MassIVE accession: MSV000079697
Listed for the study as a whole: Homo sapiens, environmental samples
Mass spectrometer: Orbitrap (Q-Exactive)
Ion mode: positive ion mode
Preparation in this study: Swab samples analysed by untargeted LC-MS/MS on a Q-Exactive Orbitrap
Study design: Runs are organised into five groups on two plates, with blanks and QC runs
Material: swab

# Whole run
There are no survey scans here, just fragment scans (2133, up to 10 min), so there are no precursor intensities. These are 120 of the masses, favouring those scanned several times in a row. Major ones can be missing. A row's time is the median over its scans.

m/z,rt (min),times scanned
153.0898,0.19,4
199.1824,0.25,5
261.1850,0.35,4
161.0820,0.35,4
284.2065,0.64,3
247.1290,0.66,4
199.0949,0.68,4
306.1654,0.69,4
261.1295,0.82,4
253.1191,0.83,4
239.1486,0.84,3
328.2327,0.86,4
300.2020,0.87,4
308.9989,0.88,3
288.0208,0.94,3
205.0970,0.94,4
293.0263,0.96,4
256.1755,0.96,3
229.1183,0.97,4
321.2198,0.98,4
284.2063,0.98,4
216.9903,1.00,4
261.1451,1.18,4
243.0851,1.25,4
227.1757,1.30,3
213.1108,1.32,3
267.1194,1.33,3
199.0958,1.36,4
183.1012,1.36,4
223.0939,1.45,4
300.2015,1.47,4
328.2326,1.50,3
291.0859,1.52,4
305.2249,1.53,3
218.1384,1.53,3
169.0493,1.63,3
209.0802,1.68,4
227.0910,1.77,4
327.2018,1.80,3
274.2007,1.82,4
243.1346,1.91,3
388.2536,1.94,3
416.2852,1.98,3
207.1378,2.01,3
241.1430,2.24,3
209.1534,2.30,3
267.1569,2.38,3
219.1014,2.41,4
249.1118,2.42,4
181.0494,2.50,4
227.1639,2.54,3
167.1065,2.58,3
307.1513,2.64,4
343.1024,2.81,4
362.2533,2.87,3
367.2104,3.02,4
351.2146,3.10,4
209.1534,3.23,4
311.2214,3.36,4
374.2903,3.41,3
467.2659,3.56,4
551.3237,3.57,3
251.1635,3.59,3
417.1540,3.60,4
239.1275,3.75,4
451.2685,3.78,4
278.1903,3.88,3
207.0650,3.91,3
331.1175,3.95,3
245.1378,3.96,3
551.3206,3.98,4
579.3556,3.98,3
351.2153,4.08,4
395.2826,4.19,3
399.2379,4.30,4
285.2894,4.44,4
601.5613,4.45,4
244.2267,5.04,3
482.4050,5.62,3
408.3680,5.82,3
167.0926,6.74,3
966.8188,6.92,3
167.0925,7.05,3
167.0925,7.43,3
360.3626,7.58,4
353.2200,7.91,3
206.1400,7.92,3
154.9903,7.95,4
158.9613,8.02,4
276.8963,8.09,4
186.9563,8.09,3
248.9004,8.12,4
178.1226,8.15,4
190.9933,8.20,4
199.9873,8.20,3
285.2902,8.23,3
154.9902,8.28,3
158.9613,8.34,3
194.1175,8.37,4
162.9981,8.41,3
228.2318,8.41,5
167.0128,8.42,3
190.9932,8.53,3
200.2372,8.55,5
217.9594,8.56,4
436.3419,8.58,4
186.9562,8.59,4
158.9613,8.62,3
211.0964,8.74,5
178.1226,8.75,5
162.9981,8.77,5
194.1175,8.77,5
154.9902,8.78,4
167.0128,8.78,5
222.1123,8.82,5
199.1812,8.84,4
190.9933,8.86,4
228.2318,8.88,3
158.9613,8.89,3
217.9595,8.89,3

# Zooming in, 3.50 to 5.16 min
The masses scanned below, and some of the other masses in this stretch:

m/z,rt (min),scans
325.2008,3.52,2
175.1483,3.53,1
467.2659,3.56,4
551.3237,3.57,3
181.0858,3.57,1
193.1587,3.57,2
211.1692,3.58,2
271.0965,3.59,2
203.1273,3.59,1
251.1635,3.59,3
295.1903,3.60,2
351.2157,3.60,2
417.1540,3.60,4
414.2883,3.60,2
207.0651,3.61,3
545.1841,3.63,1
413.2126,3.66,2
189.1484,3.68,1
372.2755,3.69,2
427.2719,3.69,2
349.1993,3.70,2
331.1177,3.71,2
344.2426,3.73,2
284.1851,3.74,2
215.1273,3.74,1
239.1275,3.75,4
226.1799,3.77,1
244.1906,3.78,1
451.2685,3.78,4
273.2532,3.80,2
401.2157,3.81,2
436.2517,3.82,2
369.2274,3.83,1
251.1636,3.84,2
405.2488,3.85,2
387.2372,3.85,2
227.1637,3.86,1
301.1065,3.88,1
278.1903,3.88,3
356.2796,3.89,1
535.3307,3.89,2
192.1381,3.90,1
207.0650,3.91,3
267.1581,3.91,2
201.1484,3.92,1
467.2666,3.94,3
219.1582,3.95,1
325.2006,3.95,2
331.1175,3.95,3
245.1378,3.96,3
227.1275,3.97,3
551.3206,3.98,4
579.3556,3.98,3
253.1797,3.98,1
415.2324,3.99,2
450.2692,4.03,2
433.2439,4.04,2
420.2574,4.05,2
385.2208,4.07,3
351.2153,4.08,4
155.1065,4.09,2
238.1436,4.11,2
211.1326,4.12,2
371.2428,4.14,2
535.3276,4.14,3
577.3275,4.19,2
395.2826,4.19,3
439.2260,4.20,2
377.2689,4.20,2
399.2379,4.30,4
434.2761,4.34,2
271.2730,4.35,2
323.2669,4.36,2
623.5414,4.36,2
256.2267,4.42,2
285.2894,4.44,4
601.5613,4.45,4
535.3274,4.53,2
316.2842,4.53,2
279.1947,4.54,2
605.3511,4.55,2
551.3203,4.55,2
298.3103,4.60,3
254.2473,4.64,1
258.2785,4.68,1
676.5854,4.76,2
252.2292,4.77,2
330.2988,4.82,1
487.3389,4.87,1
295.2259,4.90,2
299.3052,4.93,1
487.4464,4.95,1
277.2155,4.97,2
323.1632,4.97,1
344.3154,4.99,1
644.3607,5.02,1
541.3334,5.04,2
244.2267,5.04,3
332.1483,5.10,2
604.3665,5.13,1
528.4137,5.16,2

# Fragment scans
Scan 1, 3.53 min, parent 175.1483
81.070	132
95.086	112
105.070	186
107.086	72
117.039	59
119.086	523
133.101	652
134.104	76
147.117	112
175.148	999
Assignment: Composition C13H19+; not identified further.

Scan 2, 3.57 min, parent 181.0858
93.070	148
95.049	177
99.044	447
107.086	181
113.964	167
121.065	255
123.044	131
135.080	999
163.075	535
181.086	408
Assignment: Composition C10H13O3+; not identified further.

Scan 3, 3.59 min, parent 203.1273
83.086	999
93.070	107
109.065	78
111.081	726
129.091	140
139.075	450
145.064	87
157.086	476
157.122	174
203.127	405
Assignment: Composition C10H19O4+; not identified further.

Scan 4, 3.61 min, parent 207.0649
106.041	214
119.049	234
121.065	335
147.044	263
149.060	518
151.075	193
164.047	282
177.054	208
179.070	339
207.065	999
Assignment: Composition C11H11O4+; not identified further.

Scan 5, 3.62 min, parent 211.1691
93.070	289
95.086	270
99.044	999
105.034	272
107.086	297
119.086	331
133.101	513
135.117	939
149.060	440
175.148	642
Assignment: Assigned ions: 135.117 C10H15+, 99.044 C5H7O2+. C13H23O2+; most likely C13H22O2 as [M+H]+. No structure assigned.

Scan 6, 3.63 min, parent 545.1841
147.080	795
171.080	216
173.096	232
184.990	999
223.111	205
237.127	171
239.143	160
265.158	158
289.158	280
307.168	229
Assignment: Peaks explained: 307.168 C21H23O2+, 289.158 C21H21O+, 184.990 C7H5O4S+, 173.096 C12H13O+, 171.080 C12H11O+, 147.080 C10H11O+. [M+H]+ of Prednisolone metasulfobenzoate (C28H32O9S); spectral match. CC12C=CC(=O)C=C1CCC1C2C(O)CC2(C)C1CCC2(O)C(=O)COC(=O)c1cccc(S(=O)(=O)O)c1

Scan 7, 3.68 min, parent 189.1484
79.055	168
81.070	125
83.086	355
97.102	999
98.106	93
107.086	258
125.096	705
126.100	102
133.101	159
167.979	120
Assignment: C10H21O3+; most likely C10H20O3 as [M+H]+. No structure assigned. Class: Fatty Acyls.

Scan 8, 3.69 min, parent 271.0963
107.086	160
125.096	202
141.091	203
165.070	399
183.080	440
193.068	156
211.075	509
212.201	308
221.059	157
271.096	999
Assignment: Formula only (level 4): ion C16H15O4+; adduct uncertain.

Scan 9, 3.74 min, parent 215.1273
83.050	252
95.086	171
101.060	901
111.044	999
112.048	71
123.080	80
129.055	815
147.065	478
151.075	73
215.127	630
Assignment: Assigned ions: 129.055 C6H9O3+, 111.044 C6H7O2+, 101.060 C5H9O2+. C11H19O4+; most likely C11H18O4 as [M+H]+. No structure assigned.

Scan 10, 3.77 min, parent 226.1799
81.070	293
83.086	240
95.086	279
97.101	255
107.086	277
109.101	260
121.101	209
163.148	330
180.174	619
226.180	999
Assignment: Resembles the [M+H-H2O]+ spectrum of Brassylic acid (O=C(O)CCCCCCCCCCCC(=O)O, m/z 227.1642); the precursor differs by +HN -O. Ion formula C13H24NO2+. The scaffold is a hypothesis.

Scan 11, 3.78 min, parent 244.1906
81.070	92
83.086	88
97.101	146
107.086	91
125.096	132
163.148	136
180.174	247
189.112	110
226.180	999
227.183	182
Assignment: C13H26NO3+; most likely C13H25NO3 as [M+H]+. No structure assigned. Class: Fatty Acyls.
Ranked candidates for C13H25NO3 [M+H]+:
13-amino-13-oxotridecanoic acid, NC(=O)CCCCCCCCCCCC(=O)O (in silico) (21%)
none of these (79%)

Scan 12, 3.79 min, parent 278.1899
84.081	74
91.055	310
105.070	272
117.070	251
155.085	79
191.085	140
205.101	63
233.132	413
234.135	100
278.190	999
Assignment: Neutral losses: C2H7N (dimethylamine or ethylamine) to 233.132. Marker ions: 91.055 benzyl/tropylium. Putatively Amitriptyline (C20H23N, [M+H]+): CN(C)CCC=C1c2ccccc2CCc2ccccc21

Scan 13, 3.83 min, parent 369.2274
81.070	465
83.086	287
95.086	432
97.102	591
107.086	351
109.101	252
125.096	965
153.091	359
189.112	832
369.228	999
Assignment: Assigned product ions: 189.112 C9H17O4+, 153.091 C9H13O2+, 107.086 C8H11+, 97.102 C7H13+, 95.086 C7H11+, 81.070 C6H9+. Composition C20H33O6+; not identified further.

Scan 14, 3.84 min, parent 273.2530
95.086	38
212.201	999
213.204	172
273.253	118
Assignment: Composition C15H33N2O2+; not identified further.

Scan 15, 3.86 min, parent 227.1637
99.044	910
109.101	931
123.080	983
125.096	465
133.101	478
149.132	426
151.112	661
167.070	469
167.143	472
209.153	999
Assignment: C13H23O3+; most likely C13H22O3 as [M+H]+. No structure assigned.
Ranked candidates for C13H22O3 [M+H]+:
6,6-dimethyl-2,5,10-undecanetrione, CC(=O)CCCC(C)(C)C(=O)CCC(C)=O (17%)
none of these (83%)

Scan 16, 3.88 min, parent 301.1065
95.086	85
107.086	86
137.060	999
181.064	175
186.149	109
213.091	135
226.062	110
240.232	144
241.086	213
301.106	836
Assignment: Best ion formula, uncertain: C17H17O5+.
Ranked candidates for C17H16O5 [M+H]+:
2,3-bis(4-hydroxy-3-methoxyphenyl)prop-2-enal, COc1cc(C=C(C=O)c2ccc(O)c(OC)c2)ccc1O (8%)
COc1cc(C=Cc2cc(C=O)c(O)c(OC)c2)ccc1O (4%)
none of these (88%)

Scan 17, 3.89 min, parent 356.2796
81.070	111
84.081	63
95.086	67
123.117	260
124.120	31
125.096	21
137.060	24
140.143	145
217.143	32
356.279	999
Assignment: C20H38NO4+; most likely C20H37NO4 as [M+H]+. No structure assigned. Class: Fatty Acyls.
Ranked candidates for C20H37NO4 [M+H]+:
COC(=O)CCCCCCCCC(=O)OC1CC(C)(C)NC(C)(C)C1 (in silico) (20%)
none of these (80%)

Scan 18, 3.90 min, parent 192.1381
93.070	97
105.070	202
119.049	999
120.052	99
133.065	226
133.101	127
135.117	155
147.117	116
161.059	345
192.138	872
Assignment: Composition C12H18NO+; not identified further.

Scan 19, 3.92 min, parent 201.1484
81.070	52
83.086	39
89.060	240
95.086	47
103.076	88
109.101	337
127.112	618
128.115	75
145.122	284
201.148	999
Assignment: Assigned ions: 145.122 C8H17O2+, 127.112 C8H15O+, 109.101 C8H13+, 103.076 C5H11O2+, 95.086 C7H11+, 81.070 C6H9+. Composition C11H21O3+; not identified further.
Ranked candidates for C11H20O3 [M+H]+:
oxiran-2-ylmethyl octanoate, CCCCCCCC(=O)OCC1CO1 (23%)
none of these (77%)

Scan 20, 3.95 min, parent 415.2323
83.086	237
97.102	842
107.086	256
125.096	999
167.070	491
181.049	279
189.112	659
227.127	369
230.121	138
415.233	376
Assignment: Assigned product ions: 227.127 C12H19O4+, 189.112 C9H17O4+, 181.049 C9H9O4+, 167.070 C9H11O3+, 107.086 C8H11+, 97.102 C7H13+. Composition C21H35O8+; not identified further.

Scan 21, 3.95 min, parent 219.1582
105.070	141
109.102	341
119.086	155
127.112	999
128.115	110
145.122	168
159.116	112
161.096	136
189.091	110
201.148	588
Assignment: C11H23O4+; most likely C11H22O4 as [M+H]+. No structure assigned.

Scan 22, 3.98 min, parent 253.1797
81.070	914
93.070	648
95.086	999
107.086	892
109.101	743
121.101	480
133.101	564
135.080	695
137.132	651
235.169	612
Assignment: C15H25O3+; most likely C15H24O3 as [M+H]+. No structure assigned.

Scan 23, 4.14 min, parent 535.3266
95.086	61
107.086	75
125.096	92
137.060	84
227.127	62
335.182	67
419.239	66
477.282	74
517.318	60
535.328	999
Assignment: Formula only (level 4): ion C30H47O8+; adduct uncertain.

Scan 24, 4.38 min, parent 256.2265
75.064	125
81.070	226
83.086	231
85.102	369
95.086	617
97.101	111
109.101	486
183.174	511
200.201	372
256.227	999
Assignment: Assigned product ions: 183.174 C12H23O+, 109.101 C8H13+, 95.086 C7H11+. Composition C15H30NO2+; not identified further.

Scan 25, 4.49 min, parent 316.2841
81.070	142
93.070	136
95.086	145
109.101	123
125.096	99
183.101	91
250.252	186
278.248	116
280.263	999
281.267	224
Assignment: C18H38NO3+; most likely C18H37NO3 as [M+H]+. No structure assigned.

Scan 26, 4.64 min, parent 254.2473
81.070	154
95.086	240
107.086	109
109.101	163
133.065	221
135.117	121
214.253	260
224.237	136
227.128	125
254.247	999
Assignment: Composition C16H32NO+; not identified further. Another ion of the same compound would help confirm this.

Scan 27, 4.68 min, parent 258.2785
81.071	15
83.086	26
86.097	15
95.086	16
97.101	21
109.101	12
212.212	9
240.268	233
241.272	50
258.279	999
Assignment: Fragments: 240.268 C16H34N+, 97.101 C7H13+, 95.086 C7H11+, 83.086 C6H11+. C16H36NO+; most likely C16H35NO as [M+H]+. No structure assigned.
Ranked candidates for C16H35NO [M+H]+:
1-aminohexadecan-2-ol, CCCCCCCCCCCCCCC(O)CN (22%)
CCCCCCCCCCCCC(O)CCCN (in silico) (3%)
none of these (75%)

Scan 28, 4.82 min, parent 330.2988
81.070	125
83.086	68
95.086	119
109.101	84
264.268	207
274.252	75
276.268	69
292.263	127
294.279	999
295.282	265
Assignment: C19H40NO3+; most likely C19H39NO3 as [M+H]+. No structure assigned.
Ranked candidates for C19H39NO3 [M+H]+:
Penaresidin A, CCC(C)C(O)CCCCCCCCCCC1NC(CO)C1O (5%)
CCC(C)CC(O)CCCCCCCCCC1NC(CO)C1O (3%)
none of these (92%)

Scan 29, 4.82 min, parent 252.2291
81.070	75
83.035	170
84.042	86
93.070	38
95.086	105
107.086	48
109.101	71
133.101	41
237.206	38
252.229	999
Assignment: Composition C14H31NNaO+; not identified further. Another ion of the same compound would help confirm this.

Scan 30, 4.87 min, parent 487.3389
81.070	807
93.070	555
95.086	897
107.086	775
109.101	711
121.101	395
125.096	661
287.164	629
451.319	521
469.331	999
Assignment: C30H47O5+; most likely C30H46O5 as [M+H]+. No structure assigned. Class: Prenol lipids.

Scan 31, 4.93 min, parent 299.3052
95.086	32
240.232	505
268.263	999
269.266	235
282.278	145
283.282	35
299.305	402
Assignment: Peaks explained: 268.263 C17H34NO+, 240.232 C15H30NO+. C18H39N2O+; most likely C18H38N2O as [M+H]+. No structure assigned.
Ranked candidates for C18H38N2O [M+H]+:
N-[3-(methylamino)propyl]tetradecanamide, CCCCCCCCCCCCCC(=O)NCCCNC (50%)
none of these (50%)

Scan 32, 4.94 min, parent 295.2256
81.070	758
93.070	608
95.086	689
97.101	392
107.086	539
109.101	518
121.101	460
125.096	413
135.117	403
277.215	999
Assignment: [M+H]+ of C18H30O3. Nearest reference: FA 18:3;O; the fit is partial.

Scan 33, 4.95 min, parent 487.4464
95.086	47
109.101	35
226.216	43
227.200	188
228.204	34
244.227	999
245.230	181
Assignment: Composition C28H59N2O4+; not identified further.

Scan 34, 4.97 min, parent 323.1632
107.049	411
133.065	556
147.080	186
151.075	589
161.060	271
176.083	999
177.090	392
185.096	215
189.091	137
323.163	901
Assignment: Peaks explained: 151.075 C9H11O2+, 133.065 C9H9O+. Formula only (level 4): ion C21H23O3+; adduct uncertain.

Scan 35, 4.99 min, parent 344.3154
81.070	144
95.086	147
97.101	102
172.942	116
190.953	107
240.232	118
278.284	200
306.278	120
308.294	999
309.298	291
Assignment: C20H42NO3+; most likely C20H41NO3 as [M+H]+. No structure assigned.

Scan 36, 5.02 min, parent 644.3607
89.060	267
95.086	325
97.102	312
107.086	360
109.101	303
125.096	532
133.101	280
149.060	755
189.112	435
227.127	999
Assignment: Composition C30H55NNaO12+; not identified further. Another ion of the same compound would help confirm this.

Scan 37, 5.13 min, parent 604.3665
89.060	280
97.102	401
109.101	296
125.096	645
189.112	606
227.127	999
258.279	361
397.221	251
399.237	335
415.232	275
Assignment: Assigned ions: 399.237 C21H35O7+, 258.279 C16H36NO+, 227.127 C12H19O4+, 189.112 C9H17O4+, 109.101 C8H13+, 97.102 C7H13+. Composition C30H54NO11+; not identified further.

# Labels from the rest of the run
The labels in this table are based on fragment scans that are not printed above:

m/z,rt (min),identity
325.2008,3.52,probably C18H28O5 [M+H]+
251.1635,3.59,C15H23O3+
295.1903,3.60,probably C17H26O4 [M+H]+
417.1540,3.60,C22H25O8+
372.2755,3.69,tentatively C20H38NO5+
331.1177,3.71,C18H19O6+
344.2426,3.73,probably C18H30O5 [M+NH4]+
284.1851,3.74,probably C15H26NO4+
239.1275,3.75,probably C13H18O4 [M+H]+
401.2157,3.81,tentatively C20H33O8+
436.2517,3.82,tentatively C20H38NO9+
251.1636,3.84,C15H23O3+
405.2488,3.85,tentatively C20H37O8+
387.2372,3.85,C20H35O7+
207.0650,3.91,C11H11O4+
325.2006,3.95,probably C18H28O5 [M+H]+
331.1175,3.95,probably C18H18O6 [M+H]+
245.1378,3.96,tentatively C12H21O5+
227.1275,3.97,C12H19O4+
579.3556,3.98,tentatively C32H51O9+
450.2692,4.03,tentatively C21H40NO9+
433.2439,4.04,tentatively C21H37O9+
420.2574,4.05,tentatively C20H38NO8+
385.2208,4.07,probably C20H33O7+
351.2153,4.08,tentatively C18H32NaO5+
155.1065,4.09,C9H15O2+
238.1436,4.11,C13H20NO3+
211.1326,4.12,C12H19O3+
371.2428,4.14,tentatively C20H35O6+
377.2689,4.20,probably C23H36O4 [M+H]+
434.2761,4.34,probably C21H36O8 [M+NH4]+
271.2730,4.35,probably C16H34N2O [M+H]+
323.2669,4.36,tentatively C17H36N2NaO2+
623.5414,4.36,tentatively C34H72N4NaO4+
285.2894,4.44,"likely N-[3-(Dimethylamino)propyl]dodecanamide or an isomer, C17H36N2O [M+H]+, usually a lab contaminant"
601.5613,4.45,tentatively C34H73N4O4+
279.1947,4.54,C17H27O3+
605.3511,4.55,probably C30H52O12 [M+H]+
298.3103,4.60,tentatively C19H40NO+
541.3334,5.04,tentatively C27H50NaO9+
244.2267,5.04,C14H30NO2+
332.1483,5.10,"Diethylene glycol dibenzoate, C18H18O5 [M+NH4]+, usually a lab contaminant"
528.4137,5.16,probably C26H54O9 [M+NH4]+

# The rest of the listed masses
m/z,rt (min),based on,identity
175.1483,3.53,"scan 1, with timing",probably [M+H-2H2O]+ of the molecule that gives 211.1692 (C13H22O2)
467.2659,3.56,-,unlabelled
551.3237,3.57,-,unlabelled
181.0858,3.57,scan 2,C10H13O3+
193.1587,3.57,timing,probably [M+H-H2O]+ of the molecule that gives 211.1692 (C13H22O2)
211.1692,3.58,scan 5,probably C13H22O2 [M+H]+
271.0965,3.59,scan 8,C16H15O4+
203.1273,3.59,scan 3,C10H19O4+
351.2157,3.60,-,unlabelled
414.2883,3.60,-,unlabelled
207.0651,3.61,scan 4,C11H11O4+
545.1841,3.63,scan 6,"putatively Prednisolone metasulfobenzoate, C28H32O9S [M+H]+"
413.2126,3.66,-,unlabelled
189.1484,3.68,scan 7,probably C10H20O3 [M+H]+
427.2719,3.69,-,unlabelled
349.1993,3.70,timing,probably [M+Na]+ of the molecule that gives 344.2426 (C18H30O5)
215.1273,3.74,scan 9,probably C11H18O4 [M+H]+
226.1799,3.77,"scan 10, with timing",probably [M+H-H2O]+ of the molecule that gives 244.1906 (C13H25NO3)
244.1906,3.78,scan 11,probably C13H25NO3 [M+H]+
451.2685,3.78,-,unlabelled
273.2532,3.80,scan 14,C15H33N2O2+
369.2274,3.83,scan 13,C20H33O6+
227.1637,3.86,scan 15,probably C13H22O3 [M+H]+
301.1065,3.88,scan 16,tentatively C17H17O5+
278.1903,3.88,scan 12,"putatively Amitriptyline, C20H23N [M+H]+"
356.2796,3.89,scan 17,probably C20H37NO4 [M+H]+
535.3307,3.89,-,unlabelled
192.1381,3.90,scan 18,C12H18NO+
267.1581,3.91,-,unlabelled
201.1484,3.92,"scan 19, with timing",probably [M+H-H2O]+ of the molecule that gives 219.1582 (C11H22O4)
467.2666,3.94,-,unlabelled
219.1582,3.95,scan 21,probably C11H22O4 [M+H]+
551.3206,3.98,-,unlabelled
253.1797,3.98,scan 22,probably C15H24O3 [M+H]+
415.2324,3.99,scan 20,C21H35O8+
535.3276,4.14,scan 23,C30H47O8+
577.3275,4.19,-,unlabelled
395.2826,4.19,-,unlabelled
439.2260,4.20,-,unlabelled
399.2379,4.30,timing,probably [M+H-H2O]+ of the molecule that gives 434.2761 (C21H36O8)
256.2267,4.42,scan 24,C15H30NO2+
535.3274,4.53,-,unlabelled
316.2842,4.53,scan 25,probably C18H37NO3 [M+H]+
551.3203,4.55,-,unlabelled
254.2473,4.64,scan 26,probably C16H32NO+
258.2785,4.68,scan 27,probably C16H35NO [M+H]+
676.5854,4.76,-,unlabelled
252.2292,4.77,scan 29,probably C14H31NNaO+
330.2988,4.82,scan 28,probably C19H39NO3 [M+H]+
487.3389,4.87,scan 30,probably C30H46O5 [M+H]+
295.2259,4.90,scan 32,"tentatively FA 18:3;O or an isomer, C18H30O3 [M+H]+"
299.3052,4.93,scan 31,probably C18H38N2O [M+H]+
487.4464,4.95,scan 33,C28H59N2O4+
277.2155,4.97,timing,probably [M+H-H2O]+ of the molecule that gives 295.2259 (tentatively FA 18:3;O or an isomer)
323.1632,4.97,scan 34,C21H23O3+
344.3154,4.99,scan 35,probably C20H41NO3 [M+H]+
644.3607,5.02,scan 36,probably C30H55NNaO12+
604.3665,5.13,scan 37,C30H54NO11+

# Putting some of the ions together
- At 3.58 min, 3 masses probably come from one molecule, C13H22O2: 211.1692 [M+H]+, 193.1587 [M+H-H2O]+ and 175.1483 [M+H-2H2O]+.
- At 3.73 min, 2 masses probably come from one molecule, C18H30O5: 344.2426 [M+NH4]+ and 349.1993 [M+Na]+.
- At 3.78 min, 2 masses probably come from one molecule, C13H25NO3: 244.1906 [M+H]+ and 226.1799 [M+H-H2O]+.
- At 3.95 min, 2 masses probably come from one molecule, C11H22O4: 219.1582 [M+H]+ and 201.1484 [M+H-H2O]+.
- At 4.34 min, 2 masses probably come from one molecule, C21H36O8: 434.2761 [M+NH4]+ and 399.2379 [M+H-H2O]+.
- At 4.90 min, 2 masses probably come from one molecule, tentatively FA 18:3;O or an isomer (C18H30O3): 295.2259 [M+H]+ and 277.2155 [M+H-H2O]+.